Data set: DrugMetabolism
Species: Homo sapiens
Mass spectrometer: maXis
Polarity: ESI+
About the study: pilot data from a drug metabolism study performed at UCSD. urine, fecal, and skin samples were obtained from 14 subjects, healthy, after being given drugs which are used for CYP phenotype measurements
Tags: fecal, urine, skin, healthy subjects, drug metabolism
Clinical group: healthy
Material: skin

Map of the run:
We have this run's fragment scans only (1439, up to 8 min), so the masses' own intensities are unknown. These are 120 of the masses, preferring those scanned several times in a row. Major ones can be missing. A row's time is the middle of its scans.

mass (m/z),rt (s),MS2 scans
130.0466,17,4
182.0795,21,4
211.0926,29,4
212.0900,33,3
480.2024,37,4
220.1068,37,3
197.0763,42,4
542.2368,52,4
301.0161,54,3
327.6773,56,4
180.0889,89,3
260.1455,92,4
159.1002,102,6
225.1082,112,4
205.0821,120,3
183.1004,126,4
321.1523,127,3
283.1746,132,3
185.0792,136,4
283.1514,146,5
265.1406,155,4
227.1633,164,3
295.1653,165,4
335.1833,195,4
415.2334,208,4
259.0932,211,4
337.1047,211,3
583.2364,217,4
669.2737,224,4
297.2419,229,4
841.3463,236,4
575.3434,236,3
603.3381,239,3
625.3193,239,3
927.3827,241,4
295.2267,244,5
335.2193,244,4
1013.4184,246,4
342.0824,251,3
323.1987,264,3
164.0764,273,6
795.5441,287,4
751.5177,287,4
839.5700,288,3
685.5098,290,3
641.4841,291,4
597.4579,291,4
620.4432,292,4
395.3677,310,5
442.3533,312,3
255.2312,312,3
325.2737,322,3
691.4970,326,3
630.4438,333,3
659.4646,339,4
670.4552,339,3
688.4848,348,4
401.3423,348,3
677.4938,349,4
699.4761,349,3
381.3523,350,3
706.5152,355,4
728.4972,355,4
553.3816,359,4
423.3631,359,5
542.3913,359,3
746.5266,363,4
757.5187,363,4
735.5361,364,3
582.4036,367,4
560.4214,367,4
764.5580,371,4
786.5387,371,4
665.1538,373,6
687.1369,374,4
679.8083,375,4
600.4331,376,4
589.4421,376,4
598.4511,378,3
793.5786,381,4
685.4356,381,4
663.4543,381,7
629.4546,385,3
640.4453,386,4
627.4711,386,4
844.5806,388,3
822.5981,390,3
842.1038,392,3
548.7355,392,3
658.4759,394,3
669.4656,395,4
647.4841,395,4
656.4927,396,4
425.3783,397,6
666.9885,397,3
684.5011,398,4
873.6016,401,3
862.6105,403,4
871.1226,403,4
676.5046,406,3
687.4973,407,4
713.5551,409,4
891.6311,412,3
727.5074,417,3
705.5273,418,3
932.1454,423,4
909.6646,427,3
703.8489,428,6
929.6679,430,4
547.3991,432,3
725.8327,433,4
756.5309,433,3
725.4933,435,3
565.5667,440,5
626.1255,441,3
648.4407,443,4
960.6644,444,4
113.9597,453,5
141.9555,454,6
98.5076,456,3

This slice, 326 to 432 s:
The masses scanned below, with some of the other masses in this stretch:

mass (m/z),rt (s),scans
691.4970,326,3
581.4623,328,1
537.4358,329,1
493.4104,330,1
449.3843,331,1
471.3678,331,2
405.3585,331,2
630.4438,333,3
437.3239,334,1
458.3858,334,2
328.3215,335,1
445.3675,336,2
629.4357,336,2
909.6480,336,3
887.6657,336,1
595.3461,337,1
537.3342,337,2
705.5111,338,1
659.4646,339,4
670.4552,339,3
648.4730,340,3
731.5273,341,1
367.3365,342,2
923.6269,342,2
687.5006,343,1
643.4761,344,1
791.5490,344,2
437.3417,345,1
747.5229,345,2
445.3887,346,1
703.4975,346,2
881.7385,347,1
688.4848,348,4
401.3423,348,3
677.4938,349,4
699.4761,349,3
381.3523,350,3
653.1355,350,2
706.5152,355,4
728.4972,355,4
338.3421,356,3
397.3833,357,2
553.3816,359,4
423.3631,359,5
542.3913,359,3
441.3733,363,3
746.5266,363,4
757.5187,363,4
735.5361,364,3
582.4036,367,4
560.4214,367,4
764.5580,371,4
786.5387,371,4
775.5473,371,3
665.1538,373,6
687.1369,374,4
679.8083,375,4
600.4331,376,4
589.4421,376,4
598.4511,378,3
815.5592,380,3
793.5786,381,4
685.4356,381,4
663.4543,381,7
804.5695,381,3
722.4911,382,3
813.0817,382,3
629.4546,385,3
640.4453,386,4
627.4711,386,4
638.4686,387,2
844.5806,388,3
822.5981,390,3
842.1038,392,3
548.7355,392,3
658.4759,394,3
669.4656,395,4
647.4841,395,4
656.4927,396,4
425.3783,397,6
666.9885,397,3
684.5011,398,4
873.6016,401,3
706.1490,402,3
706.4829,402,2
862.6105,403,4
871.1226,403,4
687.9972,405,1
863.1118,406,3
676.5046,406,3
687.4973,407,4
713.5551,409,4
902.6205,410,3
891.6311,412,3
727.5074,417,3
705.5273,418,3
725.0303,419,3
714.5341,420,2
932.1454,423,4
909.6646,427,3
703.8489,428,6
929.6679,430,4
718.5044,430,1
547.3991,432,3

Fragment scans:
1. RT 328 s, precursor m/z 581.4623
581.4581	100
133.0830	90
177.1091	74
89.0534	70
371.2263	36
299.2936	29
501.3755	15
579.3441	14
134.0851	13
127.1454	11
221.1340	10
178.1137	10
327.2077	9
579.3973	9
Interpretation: The ion is C31H65O9+. A better scan would help confirm this. Much of the strong signal is not assigned to this ion.

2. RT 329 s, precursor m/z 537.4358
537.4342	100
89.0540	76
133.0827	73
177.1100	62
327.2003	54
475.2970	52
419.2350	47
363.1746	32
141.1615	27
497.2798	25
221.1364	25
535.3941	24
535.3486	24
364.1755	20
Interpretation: Likely formula C29H60O8 ([M+H]+, ion C29H61O8+). Much of the strong signal is not assigned to this ion.

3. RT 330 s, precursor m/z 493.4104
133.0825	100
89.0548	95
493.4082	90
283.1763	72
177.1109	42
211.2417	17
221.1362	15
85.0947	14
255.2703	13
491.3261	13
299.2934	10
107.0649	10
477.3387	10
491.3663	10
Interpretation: Tentative composition C27H57O7+. A better scan would help confirm this.

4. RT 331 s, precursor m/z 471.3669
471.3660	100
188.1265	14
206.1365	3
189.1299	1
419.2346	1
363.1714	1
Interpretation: The ion is C25H52NaO6+. This ion alone may not settle the call.

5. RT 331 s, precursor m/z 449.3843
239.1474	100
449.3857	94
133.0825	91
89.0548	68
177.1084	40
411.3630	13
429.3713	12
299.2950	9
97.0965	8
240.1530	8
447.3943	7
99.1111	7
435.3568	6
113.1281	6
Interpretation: Tentative composition C25H53O6+. A better scan would help confirm this. Much of the strong signal is not assigned to this ion.

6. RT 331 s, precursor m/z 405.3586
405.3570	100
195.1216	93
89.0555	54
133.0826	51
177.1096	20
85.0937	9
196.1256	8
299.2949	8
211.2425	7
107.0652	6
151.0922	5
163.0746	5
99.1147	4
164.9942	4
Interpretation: Likely formula C23H48O5 ([M+H]+, ion C23H49O5+). Class: Organooxygen compounds. A better scan would help confirm this.
Fragment ions: 405.3570 C23H49O5+ (precursor) | 299.2949 C19H39O2+ (C4H10O3 lost) | 211.2425 C15H31+ (C8H18O5 lost) | 195.1216 C8H19O5+ | 99.1147 C7H15+

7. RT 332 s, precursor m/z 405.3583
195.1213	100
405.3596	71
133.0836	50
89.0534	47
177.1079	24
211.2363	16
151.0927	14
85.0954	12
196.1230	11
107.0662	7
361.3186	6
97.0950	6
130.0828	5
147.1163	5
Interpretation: Likely formula C23H48O5 ([M+H]+, ion C23H49O5+).

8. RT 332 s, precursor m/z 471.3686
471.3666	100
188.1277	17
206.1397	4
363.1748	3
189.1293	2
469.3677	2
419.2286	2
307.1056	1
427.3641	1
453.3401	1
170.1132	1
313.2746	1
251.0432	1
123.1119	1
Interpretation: Tentative composition C25H52NaO6+. This ion alone may not settle the call.

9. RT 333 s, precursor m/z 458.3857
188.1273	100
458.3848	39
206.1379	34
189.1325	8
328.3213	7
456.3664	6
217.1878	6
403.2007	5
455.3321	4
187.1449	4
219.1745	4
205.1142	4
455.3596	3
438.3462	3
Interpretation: Tentative composition C26H52NO5+.
Fragment ions: 458.3848 C26H52NO5+ (precursor) | 328.3213 C20H42NO2+ (C6H10O3 lost) | 206.1379 C9H20NO4+ | 188.1273 C9H18NO3+
Candidates for C26H51NO5 [M+H]+, with the chance of each: 0.12 CCCCCCCCCCCCCCCCC(=O)OCCCNC(=O)C(O)C(C)(C)CO (in silico) | 0.88 not listed

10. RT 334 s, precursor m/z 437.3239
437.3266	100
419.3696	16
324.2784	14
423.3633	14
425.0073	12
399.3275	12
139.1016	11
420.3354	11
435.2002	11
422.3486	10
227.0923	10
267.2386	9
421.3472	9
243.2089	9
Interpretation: Tentative composition C24H46NaO5+. This ion alone may not settle the call.

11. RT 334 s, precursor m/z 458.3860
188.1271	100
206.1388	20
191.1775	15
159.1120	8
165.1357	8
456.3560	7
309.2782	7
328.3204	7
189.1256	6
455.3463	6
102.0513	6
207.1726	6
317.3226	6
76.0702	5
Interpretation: Tentative composition C26H52NO5+. A better scan would help confirm this.
Fragment ions: 328.3204 C20H42NO2+ (C6H10O3 lost) | 309.2782 C20H37O2+ (C6H15NO3 lost) | 207.1726 C14H23O+ | 206.1388 C9H20NO4+ | 191.1775 C14H23+ | 189.1256 C13H17O+ | 188.1271 C9H18NO3+

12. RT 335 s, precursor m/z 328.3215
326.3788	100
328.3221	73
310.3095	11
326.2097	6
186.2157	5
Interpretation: Tentative composition C20H42NO2+.

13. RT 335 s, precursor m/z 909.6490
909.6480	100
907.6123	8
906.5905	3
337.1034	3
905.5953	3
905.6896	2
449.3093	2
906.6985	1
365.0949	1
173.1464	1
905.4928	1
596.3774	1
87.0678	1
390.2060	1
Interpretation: Tentative composition C46H94NaO15+. This ion alone may not settle the call.

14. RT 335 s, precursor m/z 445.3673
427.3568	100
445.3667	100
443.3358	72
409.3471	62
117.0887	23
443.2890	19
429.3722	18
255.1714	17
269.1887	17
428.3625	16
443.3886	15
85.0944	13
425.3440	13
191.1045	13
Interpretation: Tentative composition C29H49O3+.

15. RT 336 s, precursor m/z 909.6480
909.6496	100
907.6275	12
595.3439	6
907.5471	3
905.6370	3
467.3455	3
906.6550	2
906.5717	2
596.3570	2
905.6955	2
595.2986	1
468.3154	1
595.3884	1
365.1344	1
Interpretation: Tentative composition C46H94NaO15+. This ion alone may not settle the call.

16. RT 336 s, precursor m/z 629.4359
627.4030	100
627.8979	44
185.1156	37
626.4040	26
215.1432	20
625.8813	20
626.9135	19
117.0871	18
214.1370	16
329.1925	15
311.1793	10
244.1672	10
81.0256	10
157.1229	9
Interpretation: Fragments with one fitting formula: 157.1229 C9H17O2+. No formula scored well. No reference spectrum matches.

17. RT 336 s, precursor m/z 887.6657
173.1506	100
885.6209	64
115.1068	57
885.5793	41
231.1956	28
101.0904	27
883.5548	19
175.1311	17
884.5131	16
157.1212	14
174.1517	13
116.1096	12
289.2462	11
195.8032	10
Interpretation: Tentative composition C46H95O15+. A better scan would help confirm this. Much of the strong signal is not assigned to this ion.

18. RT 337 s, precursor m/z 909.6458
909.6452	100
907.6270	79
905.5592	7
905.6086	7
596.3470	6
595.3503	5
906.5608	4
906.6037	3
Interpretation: Tentative composition C46H94NaO15+. This ion alone may not settle the call.

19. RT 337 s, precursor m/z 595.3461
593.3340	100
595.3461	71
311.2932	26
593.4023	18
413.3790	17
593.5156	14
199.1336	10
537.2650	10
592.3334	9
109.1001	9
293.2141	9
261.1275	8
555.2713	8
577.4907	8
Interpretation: Tentative composition C30H52NaO10+. This ion alone may not settle the call.

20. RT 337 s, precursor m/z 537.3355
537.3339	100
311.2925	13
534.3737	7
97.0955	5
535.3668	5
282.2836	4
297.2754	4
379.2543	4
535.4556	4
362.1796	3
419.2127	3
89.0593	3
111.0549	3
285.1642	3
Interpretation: Fragments with one fitting formula: 89.0593 C4H9O2+. Possible markers: 89.0593 (polyethylene glycol unit). No formula scored well. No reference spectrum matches.

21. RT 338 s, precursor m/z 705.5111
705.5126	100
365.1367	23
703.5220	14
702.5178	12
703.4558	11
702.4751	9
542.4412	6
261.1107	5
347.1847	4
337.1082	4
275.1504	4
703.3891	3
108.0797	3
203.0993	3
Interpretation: Tentative composition C36H74NaO11+. This ion alone may not settle the call.

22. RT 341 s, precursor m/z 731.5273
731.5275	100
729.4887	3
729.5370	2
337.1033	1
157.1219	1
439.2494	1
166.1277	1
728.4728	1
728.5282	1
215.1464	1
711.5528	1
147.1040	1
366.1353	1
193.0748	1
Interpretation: Tentative composition C38H76NaO11+. This ion alone may not settle the call.

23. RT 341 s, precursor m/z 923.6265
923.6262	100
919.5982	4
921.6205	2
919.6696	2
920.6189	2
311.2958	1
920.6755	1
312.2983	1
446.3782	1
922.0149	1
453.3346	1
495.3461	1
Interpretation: Tentative composition C46H92NaO16+. A better scan would help confirm this.

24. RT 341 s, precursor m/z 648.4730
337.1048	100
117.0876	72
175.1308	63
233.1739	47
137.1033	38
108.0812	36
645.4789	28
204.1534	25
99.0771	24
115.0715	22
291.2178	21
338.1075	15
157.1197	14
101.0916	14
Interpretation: Fragments with one fitting formula: 108.0812 C7H10N+. No formula scored well. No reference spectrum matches.

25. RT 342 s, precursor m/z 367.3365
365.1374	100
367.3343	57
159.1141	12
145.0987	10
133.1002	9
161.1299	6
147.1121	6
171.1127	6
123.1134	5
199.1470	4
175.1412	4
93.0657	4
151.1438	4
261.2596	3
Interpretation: Tentative composition C27H43+. A better scan would help confirm this. Much of the strong signal is not assigned to this ion.

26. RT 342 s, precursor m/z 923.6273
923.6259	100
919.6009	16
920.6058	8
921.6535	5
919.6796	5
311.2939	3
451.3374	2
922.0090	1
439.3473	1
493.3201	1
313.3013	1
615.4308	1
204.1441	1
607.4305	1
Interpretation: Tentative composition C46H92NaO16+. A better scan would help confirm this.

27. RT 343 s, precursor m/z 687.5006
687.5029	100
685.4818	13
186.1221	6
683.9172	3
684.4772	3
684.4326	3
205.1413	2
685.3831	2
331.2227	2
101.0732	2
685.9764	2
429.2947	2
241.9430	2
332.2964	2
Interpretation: Tentative composition C36H72NaO10+. This ion alone may not settle the call.

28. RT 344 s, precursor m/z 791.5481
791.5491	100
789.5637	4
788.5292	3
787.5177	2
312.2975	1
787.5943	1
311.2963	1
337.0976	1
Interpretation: Tentative composition C44H81NaO8P+. This ion alone may not settle the call.

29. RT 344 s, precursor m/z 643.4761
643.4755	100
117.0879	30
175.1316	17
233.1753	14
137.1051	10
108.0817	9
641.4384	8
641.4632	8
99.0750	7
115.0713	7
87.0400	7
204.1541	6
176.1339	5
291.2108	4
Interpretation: The ion is C36H67O9+. A better scan would help confirm this.

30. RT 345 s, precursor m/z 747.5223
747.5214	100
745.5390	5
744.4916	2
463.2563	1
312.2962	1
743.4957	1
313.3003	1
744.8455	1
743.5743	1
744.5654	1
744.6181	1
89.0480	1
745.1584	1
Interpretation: Tentative composition C38H76NaO12+. This ion alone may not settle the call.

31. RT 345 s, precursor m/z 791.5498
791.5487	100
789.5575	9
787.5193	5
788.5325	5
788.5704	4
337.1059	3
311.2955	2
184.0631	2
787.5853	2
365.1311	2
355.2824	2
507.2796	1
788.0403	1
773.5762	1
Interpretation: Tentative composition C44H81NaO8P+. This ion alone may not settle the call.

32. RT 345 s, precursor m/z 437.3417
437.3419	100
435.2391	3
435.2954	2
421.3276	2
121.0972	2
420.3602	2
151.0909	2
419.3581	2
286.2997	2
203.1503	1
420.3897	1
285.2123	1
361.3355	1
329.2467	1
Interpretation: Tentative composition C30H45O2+. A better scan would help confirm this.

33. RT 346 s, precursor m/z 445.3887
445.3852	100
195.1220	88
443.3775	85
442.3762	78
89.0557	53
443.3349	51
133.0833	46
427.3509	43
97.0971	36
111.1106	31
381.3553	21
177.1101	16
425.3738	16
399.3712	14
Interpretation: Tentatively 2-[2-[2-(2-octadec-9-enoxyethoxy)ethoxy]ethoxy]ethanol, CCCCCCCCC=CCCCCCCCCOCCOCCOCCOCCO or a related isomer (C26H52O5, [M+H]+). Much of the strong signal is not assigned to this ion.

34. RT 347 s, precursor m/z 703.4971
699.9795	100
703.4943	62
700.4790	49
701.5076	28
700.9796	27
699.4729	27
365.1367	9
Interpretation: The ion is C36H72NaO11+. This ion alone may not settle the call. Much of the strong signal is not assigned to this ion.

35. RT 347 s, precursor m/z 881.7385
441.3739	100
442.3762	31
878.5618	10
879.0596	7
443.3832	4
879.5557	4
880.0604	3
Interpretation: Tentative composition C60H97O4+. Class: Prenol lipids.
Fragment ions: 443.3832 C30H51O2+ | 441.3739 C30H49O2+

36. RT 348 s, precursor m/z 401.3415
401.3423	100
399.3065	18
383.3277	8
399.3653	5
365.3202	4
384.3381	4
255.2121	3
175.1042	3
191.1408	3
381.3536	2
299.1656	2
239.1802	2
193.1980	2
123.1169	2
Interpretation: Tentative composition C27H45O2+.

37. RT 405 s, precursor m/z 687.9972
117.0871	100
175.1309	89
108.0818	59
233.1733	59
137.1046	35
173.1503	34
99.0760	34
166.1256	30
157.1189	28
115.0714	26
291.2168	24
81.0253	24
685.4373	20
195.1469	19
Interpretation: Fragments with one fitting formula: 108.0818 C7H10N+. No formula scored well. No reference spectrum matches.

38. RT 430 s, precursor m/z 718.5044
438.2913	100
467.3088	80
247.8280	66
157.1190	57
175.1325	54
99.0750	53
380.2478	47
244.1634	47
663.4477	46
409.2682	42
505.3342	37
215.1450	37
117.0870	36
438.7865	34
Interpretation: No formula scored well. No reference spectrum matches.

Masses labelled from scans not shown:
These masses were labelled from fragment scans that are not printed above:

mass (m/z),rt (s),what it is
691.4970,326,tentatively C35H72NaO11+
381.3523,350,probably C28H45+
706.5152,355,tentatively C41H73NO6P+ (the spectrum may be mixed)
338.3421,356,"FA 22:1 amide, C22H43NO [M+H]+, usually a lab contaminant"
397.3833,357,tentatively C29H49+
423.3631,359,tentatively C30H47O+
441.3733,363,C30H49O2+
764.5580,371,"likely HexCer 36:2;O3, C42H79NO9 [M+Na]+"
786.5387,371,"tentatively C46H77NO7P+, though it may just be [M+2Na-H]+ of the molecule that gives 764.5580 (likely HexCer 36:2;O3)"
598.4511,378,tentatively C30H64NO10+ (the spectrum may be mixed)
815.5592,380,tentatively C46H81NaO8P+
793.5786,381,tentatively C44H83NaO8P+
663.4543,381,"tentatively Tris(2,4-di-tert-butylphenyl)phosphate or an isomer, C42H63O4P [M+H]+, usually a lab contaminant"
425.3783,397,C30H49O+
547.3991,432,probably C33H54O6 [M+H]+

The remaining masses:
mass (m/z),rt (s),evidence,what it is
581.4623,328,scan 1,"probably C31H65O9+ (the spectrum may be mixed), in a PEG-type series, so probably a contaminant"
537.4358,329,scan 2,"probably C29H60O8 [M+H]+ (the spectrum may be mixed), in a PEG-type series, so probably a contaminant"
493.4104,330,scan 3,"tentatively C27H57O7+, in a PEG-type series, so probably a contaminant"
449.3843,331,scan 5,"tentatively C25H53O6+ (the spectrum may be mixed), in a PEG-type series, so probably a contaminant"
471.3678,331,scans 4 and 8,probably C25H52NaO6+
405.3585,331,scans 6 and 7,"probably C23H48O5 [M+H]+, in a PEG-type series, so probably a contaminant"
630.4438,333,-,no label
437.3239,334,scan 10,tentatively C24H46NaO5+
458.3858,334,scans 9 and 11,tentatively C26H52NO5+
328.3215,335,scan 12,tentatively C20H42NO2+
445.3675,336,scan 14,tentatively C29H49O3+
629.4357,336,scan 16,no label
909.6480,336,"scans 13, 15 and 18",tentatively C46H94NaO15+
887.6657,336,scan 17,tentatively C46H95O15+ (the spectrum may be mixed)
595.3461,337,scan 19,tentatively C30H52NaO10+
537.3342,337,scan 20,no label
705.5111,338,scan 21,tentatively C36H74NaO11+
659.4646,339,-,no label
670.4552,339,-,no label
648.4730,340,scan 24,no label
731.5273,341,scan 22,tentatively C38H76NaO11+
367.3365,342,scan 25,tentatively C27H43+ (the spectrum may be mixed)
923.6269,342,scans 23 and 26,tentatively C46H92NaO16+
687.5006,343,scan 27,tentatively C36H72NaO10+
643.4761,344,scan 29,probably C36H67O9+
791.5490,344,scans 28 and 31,tentatively C44H81NaO8P+
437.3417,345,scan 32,tentatively C30H45O2+
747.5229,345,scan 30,tentatively C38H76NaO12+
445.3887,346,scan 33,"tentatively 2-[2-[2-(2-octadec-9-enoxyethoxy)ethoxy]ethoxy]ethanol or an isomer, C26H52O5 [M+H]+ (the spectrum may be mixed), usually a lab contaminant"
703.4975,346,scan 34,probably C36H72NaO11+ (the spectrum may be mixed)
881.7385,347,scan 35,tentatively C60H97O4+
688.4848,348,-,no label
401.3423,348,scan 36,tentatively C27H45O2+
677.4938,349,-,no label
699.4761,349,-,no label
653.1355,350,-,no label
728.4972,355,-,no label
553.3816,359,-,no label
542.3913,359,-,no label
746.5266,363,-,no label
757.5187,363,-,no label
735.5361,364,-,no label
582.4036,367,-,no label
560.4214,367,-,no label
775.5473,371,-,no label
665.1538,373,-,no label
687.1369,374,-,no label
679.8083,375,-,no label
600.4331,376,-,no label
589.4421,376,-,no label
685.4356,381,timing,"probably [M+Na]+ of the molecule that gives 663.4543 (tentatively Tris(2,4-di-tert-butylphenyl)phosphate or an isomer), usually a lab contaminant"
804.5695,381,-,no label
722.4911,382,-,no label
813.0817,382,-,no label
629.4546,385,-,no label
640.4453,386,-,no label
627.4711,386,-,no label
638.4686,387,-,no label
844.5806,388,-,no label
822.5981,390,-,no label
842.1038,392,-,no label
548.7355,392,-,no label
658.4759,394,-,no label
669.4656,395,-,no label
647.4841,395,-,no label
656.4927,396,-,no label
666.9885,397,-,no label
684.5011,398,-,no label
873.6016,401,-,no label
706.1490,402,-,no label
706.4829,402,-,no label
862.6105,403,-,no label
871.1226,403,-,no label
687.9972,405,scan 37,no label
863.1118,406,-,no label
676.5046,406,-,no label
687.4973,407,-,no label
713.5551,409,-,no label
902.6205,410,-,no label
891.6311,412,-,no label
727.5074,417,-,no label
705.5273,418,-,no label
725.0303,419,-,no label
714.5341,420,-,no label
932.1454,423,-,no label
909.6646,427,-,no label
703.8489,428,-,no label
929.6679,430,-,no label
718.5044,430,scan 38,no label

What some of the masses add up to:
- At 381 s, 2 masses probably come from one molecule, tentatively Tris(2,4-di-tert-butylphenyl)phosphate or an isomer (C42H63O4P), usually a lab contaminant: 663.4543 [M+H]+ and 685.4356 [M+Na]+.